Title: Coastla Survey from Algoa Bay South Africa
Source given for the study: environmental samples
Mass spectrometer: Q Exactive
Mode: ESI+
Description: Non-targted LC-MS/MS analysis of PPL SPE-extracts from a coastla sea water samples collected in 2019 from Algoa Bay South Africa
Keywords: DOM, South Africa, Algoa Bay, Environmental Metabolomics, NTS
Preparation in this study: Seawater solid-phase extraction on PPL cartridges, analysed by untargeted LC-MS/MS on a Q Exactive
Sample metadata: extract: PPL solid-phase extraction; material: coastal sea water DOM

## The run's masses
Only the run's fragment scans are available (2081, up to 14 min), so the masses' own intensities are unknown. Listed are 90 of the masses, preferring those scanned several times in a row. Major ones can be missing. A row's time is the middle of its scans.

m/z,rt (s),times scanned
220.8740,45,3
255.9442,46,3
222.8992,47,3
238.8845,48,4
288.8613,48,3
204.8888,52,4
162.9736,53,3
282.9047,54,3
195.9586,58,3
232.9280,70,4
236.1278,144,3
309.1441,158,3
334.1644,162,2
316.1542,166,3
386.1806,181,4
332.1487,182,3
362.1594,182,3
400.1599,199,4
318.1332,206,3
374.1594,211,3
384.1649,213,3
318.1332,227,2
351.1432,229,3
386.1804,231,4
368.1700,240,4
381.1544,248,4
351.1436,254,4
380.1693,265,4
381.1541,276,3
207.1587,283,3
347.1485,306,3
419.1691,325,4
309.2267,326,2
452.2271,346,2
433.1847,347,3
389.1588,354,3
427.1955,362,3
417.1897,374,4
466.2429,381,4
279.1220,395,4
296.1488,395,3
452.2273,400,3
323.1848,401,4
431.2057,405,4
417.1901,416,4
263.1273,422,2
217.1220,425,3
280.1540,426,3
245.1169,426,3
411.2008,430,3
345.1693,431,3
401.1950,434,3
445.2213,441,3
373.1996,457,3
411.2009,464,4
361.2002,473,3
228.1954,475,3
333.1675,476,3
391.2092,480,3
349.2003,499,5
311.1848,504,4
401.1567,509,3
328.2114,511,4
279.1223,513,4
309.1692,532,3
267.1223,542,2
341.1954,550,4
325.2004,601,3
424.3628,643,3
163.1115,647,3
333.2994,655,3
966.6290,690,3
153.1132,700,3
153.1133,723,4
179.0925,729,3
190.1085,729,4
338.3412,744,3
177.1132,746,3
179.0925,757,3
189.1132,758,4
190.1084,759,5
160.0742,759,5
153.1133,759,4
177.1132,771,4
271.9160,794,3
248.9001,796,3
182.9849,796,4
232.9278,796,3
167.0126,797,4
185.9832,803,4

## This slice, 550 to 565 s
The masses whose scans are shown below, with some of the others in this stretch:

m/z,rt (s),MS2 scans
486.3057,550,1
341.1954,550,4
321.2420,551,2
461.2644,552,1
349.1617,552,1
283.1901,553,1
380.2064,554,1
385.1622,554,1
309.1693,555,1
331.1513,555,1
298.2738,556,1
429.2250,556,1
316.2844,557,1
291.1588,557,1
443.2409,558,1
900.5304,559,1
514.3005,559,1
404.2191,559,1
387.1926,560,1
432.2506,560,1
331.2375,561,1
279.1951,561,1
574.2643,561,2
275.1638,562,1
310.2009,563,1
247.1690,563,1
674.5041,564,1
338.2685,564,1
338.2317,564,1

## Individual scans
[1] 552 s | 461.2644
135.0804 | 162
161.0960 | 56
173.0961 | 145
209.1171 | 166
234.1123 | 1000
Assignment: Likely formula C25H33NO6 ([M+NH4]+, ion C25H37N2O6+). Confidence 0.93. Likely class: Benzene and substituted derivatives.
Peak formulas, by exact mass:
234.1123 = C13H16NO3+
209.1171 = C12H17O3+
173.0961 = C12H13O+
161.0960 = C11H13O+
Candidates for C25H33NO6 [M+NH4]+, with the chance of each:
CC(C)OCC(O)COc1ccc(C(C)(C)c2ccc(OCC3CNC(=O)O3)cc2)cc1 (in silico): 0.20
other: 0.80

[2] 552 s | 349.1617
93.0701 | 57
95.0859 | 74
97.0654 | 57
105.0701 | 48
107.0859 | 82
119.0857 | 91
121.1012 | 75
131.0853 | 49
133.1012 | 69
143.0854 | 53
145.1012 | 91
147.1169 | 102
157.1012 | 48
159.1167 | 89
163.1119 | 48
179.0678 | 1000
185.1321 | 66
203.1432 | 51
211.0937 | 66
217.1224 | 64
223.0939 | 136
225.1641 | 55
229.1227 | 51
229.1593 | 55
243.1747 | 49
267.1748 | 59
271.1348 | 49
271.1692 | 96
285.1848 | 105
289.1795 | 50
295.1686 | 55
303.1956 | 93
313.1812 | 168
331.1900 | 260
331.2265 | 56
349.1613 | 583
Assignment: Composition C17H26NaO6+; not identified further. Confidence 0.92.
Peak formulas, by exact mass:
349.1613 = precursor
229.1593 = C16H21O+
229.1227 = C15H17O2+
223.0939 = C10H16NaO4+
217.1224 = C14H17O2+
211.0937 = C9H16NaO4+
203.1432 = C14H19O+
185.1321 = C14H17+
179.0678 = C8H12NaO3+
163.1119 = C11H15O+
159.1167 = C12H15+
157.1012 = C12H13+
147.1169 = C11H15+
145.1012 = C11H13+
143.0854 = C11H11+
133.1012 = C10H13+
131.0853 = C10H11+
121.1012 = C9H13+
119.0857 = C9H11+
107.0859 = C8H11+
105.0701 = C8H9+
97.0654 = C6H9O+
95.0859 = C7H11+
93.0701 = C7H9+

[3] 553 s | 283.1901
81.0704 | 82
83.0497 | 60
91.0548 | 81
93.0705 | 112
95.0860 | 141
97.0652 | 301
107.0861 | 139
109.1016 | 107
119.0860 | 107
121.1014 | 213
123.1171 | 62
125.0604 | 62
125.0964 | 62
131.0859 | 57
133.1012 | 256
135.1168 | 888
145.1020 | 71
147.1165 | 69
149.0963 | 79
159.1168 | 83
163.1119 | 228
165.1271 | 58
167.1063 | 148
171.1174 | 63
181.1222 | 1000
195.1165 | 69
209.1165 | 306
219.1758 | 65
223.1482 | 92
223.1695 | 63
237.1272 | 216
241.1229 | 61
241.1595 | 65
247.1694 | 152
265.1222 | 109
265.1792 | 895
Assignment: Composition C16H27O4+; not identified further. Confidence 0.99.
Peak formulas, by exact mass:
247.1694 = C16H23O2+ loss of 2 H2O
223.1695 = C14H23O2+ loss of C2H4O2
219.1758 = C15H23O+ loss of CH2O2 + H2O
195.1165 = C15H15+
181.1222 = C11H17O2+
171.1174 = C13H15+
167.1063 = C10H15O2+
165.1271 = C11H17O+
163.1119 = C11H15O+
149.0963 = C10H13O+
147.1165 = C11H15+
145.1020 = C11H13+
135.1168 = C10H15+
133.1012 = C10H13+
131.0859 = C10H11+
125.0964 = C8H13O+
125.0604 = C7H9O2+
123.1171 = C9H15+
121.1014 = C9H13+
119.0860 = C9H11+
109.1016 = C8H13+
107.0861 = C8H11+
97.0652 = C6H9O+
95.0860 = C7H11+
93.0705 = C7H9+
91.0548 = C7H7+
83.0497 = C5H7O+
81.0704 = C6H9+

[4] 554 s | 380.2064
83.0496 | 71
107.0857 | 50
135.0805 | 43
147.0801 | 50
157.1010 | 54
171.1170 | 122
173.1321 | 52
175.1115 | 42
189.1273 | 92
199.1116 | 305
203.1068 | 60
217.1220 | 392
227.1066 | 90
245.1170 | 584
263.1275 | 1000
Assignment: Likely formula C20H26O6 ([M+NH4]+, ion C20H30NO6+). Confidence 1.00. Likely class: Prenol lipids.
Peak formulas, by exact mass:
263.1275 = C15H19O4+
245.1170 = C15H17O3+
217.1220 = C14H17O2+
203.1068 = C13H15O2+
199.1116 = C14H15O+
189.1273 = C13H17O+
175.1115 = C12H15O+
173.1321 = C13H17+
171.1170 = C13H15+
157.1010 = C12H13+
147.0801 = C10H11O+
107.0857 = C8H11+
83.0496 = C5H7O+

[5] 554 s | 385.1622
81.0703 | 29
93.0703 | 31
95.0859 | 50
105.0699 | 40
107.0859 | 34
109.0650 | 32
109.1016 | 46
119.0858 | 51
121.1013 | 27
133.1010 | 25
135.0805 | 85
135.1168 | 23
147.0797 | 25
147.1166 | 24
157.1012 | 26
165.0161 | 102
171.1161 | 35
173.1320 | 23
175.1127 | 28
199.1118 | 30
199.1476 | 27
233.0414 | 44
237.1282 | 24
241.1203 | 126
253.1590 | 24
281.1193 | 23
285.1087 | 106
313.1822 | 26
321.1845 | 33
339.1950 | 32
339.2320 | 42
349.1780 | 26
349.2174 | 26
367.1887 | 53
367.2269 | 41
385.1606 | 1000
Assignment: Elutes with scan 4, and the two masses fit one molecule, C20H26O6, as [M+NH4]+ there and [M+Na]+ here. Without that clue: Small ions: 157.1012 C12H13+, 135.1168 C10H15+, 133.1010 C10H13+, 121.1013 C9H13+, 119.0858 C9H11+, 109.1016 C8H13+, 109.0650 C7H9O+, 107.0859 C8H11+, 105.0699 C8H9+, 95.0859 C7H11+, 93.0703 C7H9+, 81.0703 C6H9+.

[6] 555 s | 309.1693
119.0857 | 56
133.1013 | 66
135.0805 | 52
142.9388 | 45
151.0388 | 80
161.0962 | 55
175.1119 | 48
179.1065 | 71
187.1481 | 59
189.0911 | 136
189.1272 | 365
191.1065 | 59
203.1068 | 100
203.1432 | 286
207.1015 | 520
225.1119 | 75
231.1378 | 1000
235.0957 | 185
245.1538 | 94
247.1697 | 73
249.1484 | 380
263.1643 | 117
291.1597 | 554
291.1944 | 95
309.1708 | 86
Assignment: Composition C17H25O5+; not identified further. Confidence 1.00.
Peak formulas, by exact mass:
309.1708 = precursor
291.1597 = C17H23O4+ loss of H2O
263.1643 = C16H23O3+ loss of CH2O2
249.1484 = C15H21O3+ loss of C2H4O2
247.1697 = C16H23O2+ loss of CH2O3
245.1538 = C16H21O2+ loss of CH2O2 + H2O
231.1378 = C15H19O2+ loss of C2H6O3
225.1119 = C12H17O4+ loss of C5H8O
207.1015 = C12H15O3+
203.1432 = C14H19O+
203.1068 = C13H15O2+
191.1065 = C12H15O2+
189.1272 = C13H17O+
189.0911 = C12H13O2+
187.1481 = C14H19+
179.1065 = C11H15O2+
175.1119 = C12H15O+
161.0962 = C11H13O+
151.0388 = C8H7O3+
133.1013 = C10H13+
119.0857 = C9H11+

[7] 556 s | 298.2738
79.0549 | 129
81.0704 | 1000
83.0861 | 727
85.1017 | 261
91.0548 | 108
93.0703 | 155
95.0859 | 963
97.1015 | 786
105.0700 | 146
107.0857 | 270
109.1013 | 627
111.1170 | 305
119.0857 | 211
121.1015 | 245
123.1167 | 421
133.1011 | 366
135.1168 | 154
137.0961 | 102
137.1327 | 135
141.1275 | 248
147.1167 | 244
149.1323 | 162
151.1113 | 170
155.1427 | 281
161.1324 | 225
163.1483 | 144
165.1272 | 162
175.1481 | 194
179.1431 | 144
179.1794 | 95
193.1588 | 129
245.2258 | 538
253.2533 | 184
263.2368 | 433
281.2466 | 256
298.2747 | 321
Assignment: Composition C18H36NO2+; not identified further. Confidence 1.00. Likely class: Fatty Acyls.
Peak formulas, by exact mass:
298.2747 = precursor
263.2368 = C18H31O+ loss of H2O + NH3
253.2533 = C17H33O+ loss of CH3NO
179.1794 = C13H23+
163.1483 = C12H19+
161.1324 = C12H17+
155.1427 = C10H19O+
151.1113 = C10H15O+
149.1323 = C11H17+
147.1167 = C11H15+
141.1275 = C9H17O+
137.1327 = C10H17+
137.0961 = C9H13O+
135.1168 = C10H15+
133.1011 = C10H13+
123.1167 = C9H15+
121.1015 = C9H13+
119.0857 = C9H11+
111.1170 = C8H15+
109.1013 = C8H13+
107.0857 = C8H11+
105.0700 = C8H9+
97.1015 = C7H13+
95.0859 = C7H11+
93.0703 = C7H9+
91.0548 = C7H7+
85.1017 = C6H13+
83.0861 = C6H11+
81.0704 = C6H9+
79.0549 = C6H7+

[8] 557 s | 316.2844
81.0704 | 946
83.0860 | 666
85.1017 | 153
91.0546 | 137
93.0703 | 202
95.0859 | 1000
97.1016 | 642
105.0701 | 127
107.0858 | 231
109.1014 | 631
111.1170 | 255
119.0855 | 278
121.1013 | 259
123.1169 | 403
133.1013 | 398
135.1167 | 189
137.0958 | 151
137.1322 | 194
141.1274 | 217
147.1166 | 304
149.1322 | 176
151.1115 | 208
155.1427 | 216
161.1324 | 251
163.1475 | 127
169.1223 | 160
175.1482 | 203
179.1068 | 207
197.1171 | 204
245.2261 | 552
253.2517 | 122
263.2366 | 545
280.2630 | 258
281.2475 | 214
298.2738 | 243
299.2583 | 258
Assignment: Composition C18H38NO3+; not identified further. Confidence 1.00.
Peak formulas, by exact mass:
299.2583 = C18H35O3+ loss of NH3
298.2738 = C18H36NO2+ loss of H2O
281.2475 = C18H33O2+ loss of H2O + NH3
263.2366 = C18H31O+ loss of 2 H2O + NH3
245.2261 = C18H29+
169.1223 = C10H17O2+
161.1324 = C12H17+
155.1427 = C10H19O+
151.1115 = C10H15O+
149.1322 = C11H17+
147.1166 = C11H15+
141.1274 = C9H17O+
137.1322 = C10H17+
137.0958 = C9H13O+
135.1167 = C10H15+
133.1013 = C10H13+
123.1169 = C9H15+
121.1013 = C9H13+
119.0855 = C9H11+
111.1170 = C8H15+
109.1014 = C8H13+
107.0858 = C8H11+
105.0701 = C8H9+
97.1016 = C7H13+
95.0859 = C7H11+
93.0703 = C7H9+
91.0546 = C7H7+
85.1017 = C6H13+
83.0860 = C6H11+
81.0704 = C6H9+

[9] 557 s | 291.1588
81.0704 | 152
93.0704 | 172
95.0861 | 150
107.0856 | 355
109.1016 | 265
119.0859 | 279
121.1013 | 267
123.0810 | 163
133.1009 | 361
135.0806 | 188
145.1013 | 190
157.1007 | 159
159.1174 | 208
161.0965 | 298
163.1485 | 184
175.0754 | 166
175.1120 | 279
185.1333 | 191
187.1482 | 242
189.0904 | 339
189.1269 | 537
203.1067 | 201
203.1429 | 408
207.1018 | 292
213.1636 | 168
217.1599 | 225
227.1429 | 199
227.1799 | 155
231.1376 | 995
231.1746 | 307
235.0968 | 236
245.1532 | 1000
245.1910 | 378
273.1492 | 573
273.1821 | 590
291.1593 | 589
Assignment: Composition C17H23O4+; not identified further. Confidence 0.99.
Peak formulas, by exact mass:
291.1593 = precursor
273.1492 = C17H21O3+ loss of H2O
245.1532 = C16H21O2+ loss of CH2O2
235.0968 = C13H15O4+ loss of C4H8
231.1376 = C15H19O2+ loss of C2H4O2
227.1429 = C16H19O+ loss of CH2O2 + H2O
217.1599 = C15H21O+ loss of C2H2O3
213.1636 = C16H21+ loss of CH2O4
207.1018 = C12H15O3+ loss of C5H8O
203.1429 = C14H19O+ loss of C3H4O3
203.1067 = C13H15O2+ loss of C4H8O2
189.1269 = C13H17O+
187.1482 = C14H19+
185.1333 = C14H17+
175.1120 = C12H15O+
175.0754 = C11H11O2+
163.1485 = C12H19+
161.0965 = C11H13O+
159.1174 = C12H15+
157.1007 = C12H13+
145.1013 = C11H13+
133.1009 = C10H13+
123.0810 = C8H11O+
121.1013 = C9H13+
119.0859 = C9H11+
109.1016 = C8H13+
107.0856 = C8H11+
95.0861 = C7H11+
93.0704 = C7H9+
81.0704 = C6H9+

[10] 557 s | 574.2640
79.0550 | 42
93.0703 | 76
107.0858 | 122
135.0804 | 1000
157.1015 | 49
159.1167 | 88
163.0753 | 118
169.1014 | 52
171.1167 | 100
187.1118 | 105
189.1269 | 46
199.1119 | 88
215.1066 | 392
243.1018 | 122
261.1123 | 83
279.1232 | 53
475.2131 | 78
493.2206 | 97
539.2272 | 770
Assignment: Likely formula C30H36O10 ([M+NH4]+, ion C30H40NO10+). Confidence 0.77.
Peak formulas, by exact mass:
539.2272 = C30H35O9+ loss of H2O + NH3
475.2131 = C29H31O6+
279.1232 = C15H19O5+
261.1123 = C15H17O4+
243.1018 = C15H15O3+
215.1066 = C14H15O2+
199.1119 = C14H15O+
189.1269 = C13H17O+
187.1118 = C13H15O+
171.1167 = C13H15+
169.1014 = C13H13+
163.0753 = C10H11O2+
159.1167 = C12H15+
157.1015 = C12H13+
107.0858 = C8H11+
93.0703 = C7H9+
79.0550 = C6H7+

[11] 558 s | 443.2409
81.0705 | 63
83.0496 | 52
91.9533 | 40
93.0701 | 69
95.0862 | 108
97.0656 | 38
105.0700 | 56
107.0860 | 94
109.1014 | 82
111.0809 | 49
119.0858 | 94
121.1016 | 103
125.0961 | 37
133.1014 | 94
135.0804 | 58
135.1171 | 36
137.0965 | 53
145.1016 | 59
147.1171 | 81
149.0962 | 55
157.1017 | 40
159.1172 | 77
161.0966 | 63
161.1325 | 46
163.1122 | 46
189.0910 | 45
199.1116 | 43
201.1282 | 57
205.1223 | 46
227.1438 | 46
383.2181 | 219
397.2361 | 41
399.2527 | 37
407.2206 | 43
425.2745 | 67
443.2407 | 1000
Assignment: Precursor loses 2 H2O to 407.2206, CO2 to 399.2527, CH2O2 to 397.2361. Small ions: 163.1122 C11H15O+, 161.1325 C12H17+, 159.1172 C12H15+, 157.1017 C12H13+, 149.0962 C10H13O+, 147.1171 C11H15+, 145.1016 C11H13+, 137.0965 C9H13O+, 135.1171 C10H15+, 133.1014 C10H13+, 125.0961 C8H13O+, 121.1016 C9H13+, 119.0858 C9H11+, 111.0809 C7H11O+, 109.1014 C8H13+, 107.0860 C8H11+, 105.0700 C8H9+, 95.0862 C7H11+, 93.0701 C7H9+, 83.0496 C5H7O+, 81.0705 C6H9+.

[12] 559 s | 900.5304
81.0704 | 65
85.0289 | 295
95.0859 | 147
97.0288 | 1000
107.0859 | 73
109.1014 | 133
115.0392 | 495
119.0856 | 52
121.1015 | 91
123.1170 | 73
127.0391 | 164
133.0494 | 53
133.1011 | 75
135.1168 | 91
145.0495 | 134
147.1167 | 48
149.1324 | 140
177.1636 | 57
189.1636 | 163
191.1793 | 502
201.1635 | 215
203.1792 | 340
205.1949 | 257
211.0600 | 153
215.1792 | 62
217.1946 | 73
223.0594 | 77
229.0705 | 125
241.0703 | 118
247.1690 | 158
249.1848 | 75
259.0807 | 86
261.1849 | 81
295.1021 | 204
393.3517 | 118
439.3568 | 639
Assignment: [M+NH4]+ of C46H74O16; a weak lead is CC1(C)CCC2(C(=O)O)CCC3(C)C(=CCC4C5(C)CCC(OC6OCC(O)C(O)C6OC6OCC(O)C(OC7OC(CO)C(O)C(O)C7O)C6O)C(C)(C)C5CCC43C)C2C1 or something close to it. Confidence 0.52. Likely class: Prenol lipids.
Peak formulas, by exact mass:
439.3568 = C30H47O2+
393.3517 = C29H45+
295.1021 = C11H19O9+
261.1849 = C17H25O2+
249.1848 = C16H25O2+
247.1690 = C16H23O2+
241.0703 = C11H13O6+
229.0705 = C10H13O6+
217.1946 = C16H25+
215.1792 = C16H23+
211.0600 = C10H11O5+
205.1949 = C15H25+
203.1792 = C15H23+
201.1635 = C15H21+
191.1793 = C14H23+
189.1636 = C14H21+
177.1636 = C13H21+
149.1324 = C11H17+
147.1167 = C11H15+
145.0495 = C6H9O4+
135.1168 = C10H15+
133.1011 = C10H13+
133.0494 = C5H9O4+
127.0391 = C6H7O3+
123.1170 = C9H15+
121.1015 = C9H13+
119.0856 = C9H11+
115.0392 = C5H7O3+
109.1014 = C8H13+
107.0859 = C8H11+
97.0288 = C5H5O2+
95.0859 = C7H11+
85.0289 = C4H5O2+
81.0704 = C6H9+

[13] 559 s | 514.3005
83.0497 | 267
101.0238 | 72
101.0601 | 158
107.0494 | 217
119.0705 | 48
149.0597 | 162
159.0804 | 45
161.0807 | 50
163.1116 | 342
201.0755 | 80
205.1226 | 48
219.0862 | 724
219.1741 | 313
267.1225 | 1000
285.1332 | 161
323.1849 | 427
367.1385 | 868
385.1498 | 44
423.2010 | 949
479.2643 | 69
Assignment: Likely formula C26H40O9 ([M+NH4]+, ion C26H44NO9+). Confidence 0.97.
Peak formulas, by exact mass:
479.2643 = C26H39O8+ loss of H2O + NH3
385.1498 = C18H25O9+
285.1332 = C14H21O6+
267.1225 = C14H19O5+
219.1741 = C15H23O+
219.0862 = C9H15O6+
205.1226 = C13H17O2+
201.0755 = C9H13O5+
163.1116 = C11H15O+
161.0807 = C7H13O4+
159.0804 = C11H11O+
149.0597 = C9H9O2+
119.0705 = C5H11O3+
107.0494 = C7H7O+
101.0601 = C5H9O2+
101.0238 = C4H5O3+
83.0497 = C5H7O+
Candidates for C26H40O9 [M+NH4]+, with the chance of each:
CC(C)(C)c1cc(CCC(=O)OCC(CO)(CO)COC(=O)CCC(=O)O)cc(C(C)(C)C)c1O (in silico): 0.17
other: 0.83

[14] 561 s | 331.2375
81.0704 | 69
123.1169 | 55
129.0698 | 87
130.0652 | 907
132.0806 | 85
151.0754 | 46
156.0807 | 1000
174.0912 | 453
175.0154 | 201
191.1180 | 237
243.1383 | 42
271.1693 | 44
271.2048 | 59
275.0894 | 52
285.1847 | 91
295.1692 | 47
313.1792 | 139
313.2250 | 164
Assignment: Best ion formula, uncertain: C20H31N2O2+. Confidence 0.72.
Peak formulas, by exact mass:
285.1847 = C19H25O2+ loss of CH6N2
271.1693 = C18H23O2+ loss of C2H8N2
243.1383 = C16H19O2+ loss of C4H12N2
191.1180 = C11H15N2O+
174.0912 = C11H12NO+
156.0807 = C11H10N+
151.0754 = C9H11O2+
132.0806 = C9H10N+
130.0652 = C9H8N+
129.0698 = C10H9+
123.1169 = C9H15+
81.0704 = C6H9+

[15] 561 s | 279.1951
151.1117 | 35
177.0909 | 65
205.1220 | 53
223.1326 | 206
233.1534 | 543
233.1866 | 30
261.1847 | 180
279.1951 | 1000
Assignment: Composition C17H27O3+; not identified further. Confidence 0.99.
Peak formulas, by exact mass:
279.1951 = precursor
261.1847 = C17H25O2+ loss of H2O
233.1534 = C15H21O2+ loss of C2H6O
223.1326 = C13H19O3+ loss of C4H8
205.1220 = C13H17O2+ loss of C4H10O
177.0909 = C11H13O2+
151.1117 = C10H15O+

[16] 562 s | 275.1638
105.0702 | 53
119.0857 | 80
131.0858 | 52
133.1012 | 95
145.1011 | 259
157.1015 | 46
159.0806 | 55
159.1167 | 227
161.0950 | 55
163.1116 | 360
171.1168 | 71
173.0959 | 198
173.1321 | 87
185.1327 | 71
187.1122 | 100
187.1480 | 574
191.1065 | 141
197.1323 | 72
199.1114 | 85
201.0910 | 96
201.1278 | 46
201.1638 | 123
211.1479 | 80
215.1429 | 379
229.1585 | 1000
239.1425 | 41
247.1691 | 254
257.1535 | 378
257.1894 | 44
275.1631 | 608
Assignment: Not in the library, but it fragments like Terrecyclic Acid (C=C1C(=O)CC2C3CCC(C(=O)O)C12CC3(C)C) offset by +26.0157 = +C2H2. That gives C17H22O3 ([M+H]+). Suggests C2H2 more (two carbons and a double bond). The scaffold is a hypothesis.
Peak formulas, by exact mass:
275.1631 = precursor
257.1535 = C17H21O2+ loss of H2O
247.1691 = C16H23O2+ loss of CO
229.1585 = C16H21O+ loss of CH2O2
215.1429 = C15H19O+ loss of C2H4O2
211.1479 = C16H19+ loss of CH2O2 + H2O
201.1638 = C15H21+ loss of C2H2O3
201.1278 = C14H17O+ loss of C3H6O2
201.0910 = C13H13O2+ loss of C4H10O
199.1114 = C14H15O+ loss of C3H8O2
197.1323 = C15H17+ loss of C2H6O3
191.1065 = C12H15O2+ loss of C5H8O
187.1480 = C14H19+ loss of C3H4O3
187.1122 = C13H15O+ loss of C4H8O2
185.1327 = C14H17+ loss of C3H6O3
173.1321 = C13H17+
173.0959 = C12H13O+
171.1168 = C13H15+
159.1167 = C12H15+
159.0806 = C11H11O+
157.1015 = C12H13+
145.1011 = C11H13+
133.1012 = C10H13+
131.0858 = C10H11+
119.0857 = C9H11+
105.0702 = C8H9+

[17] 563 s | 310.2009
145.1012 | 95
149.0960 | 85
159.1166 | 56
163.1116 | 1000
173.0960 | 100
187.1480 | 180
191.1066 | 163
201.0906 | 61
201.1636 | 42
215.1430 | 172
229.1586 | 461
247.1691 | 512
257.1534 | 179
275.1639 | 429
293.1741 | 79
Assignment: Likely formula C17H24O4 ([M+NH4]+, ion C17H28NO4+). Confidence 0.99.
Peak formulas, by exact mass:
275.1639 = C17H23O3+ loss of H2O + NH3
257.1534 = C17H21O2+ loss of 2 H2O + NH3
247.1691 = C16H23O2+ loss of CH5NO2
229.1586 = C16H21O+
215.1430 = C15H19O+
201.1636 = C15H21+
191.1066 = C12H15O2+
187.1480 = C14H19+
163.1116 = C11H15O+
159.1166 = C12H15+
149.0960 = C10H13O+
145.1012 = C11H13+
Candidates for C17H24O4 [M+NH4]+, with the chance of each:
C=CCC1C(=O)OC2OC3(C)CCC4C(C)CCC1C24O3: 0.10
other: 0.90

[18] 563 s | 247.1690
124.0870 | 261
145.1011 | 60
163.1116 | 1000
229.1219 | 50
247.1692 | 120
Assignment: Composition C16H23O2+; not identified further. Confidence 1.00.
Peak formulas, by exact mass:
247.1692 = precursor
163.1116 = C11H15O+ loss of C5H8O
145.1011 = C11H13+

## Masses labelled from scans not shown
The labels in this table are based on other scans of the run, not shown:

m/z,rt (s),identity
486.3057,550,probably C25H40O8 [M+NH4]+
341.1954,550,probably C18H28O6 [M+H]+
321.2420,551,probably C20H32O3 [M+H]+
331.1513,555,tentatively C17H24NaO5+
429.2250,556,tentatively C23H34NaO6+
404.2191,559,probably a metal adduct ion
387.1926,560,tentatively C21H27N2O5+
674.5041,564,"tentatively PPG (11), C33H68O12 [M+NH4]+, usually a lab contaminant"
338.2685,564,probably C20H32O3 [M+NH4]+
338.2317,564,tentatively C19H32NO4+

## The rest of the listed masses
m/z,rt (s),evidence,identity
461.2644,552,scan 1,probably C25H33NO6 [M+NH4]+
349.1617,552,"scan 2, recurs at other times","C17H26NaO6+ (perhaps background, or a peak's tail)"
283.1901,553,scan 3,C16H27O4+
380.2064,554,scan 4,probably C20H26O6 [M+NH4]+
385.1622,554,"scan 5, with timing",probably [M+Na]+ of the molecule that gives 380.2064 (C20H26O6)
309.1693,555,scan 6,C17H25O5+
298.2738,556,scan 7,C18H36NO2+
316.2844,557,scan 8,C18H38NO3+
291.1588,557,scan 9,C17H23O4+
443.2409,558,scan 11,no label
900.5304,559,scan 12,"tentatively CC1(C)CCC2(C(=O)O)CCC3(C)C(=CCC4C5(C)CCC(OC6OCC(O)C(O)C6OC6OCC(O)C(OC7OC(CO)C(O)C(O)C7O)C6O)C(C)(C)C5CCC43C)C2C1 or an isomer, C46H74O16 [M+NH4]+"
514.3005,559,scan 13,probably C26H40O9 [M+NH4]+
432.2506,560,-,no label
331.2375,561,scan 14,tentatively C20H31N2O2+
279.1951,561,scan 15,C17H27O3+
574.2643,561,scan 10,probably C30H36O10 [M+NH4]+
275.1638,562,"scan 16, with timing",probably [M+H-H2O]+ of the molecule that gives 310.2009 (C17H24O4)
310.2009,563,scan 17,probably C17H24O4 [M+NH4]+
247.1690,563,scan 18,C16H23O2+

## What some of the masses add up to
- At 554 s, 2 masses probably come from one molecule, C20H26O6: 380.2064 [M+NH4]+ and 385.1622 [M+Na]+.
- At 563 s, 2 masses probably come from one molecule, C17H24O4: 310.2009 [M+NH4]+ and 275.1638 [M+H-H2O]+.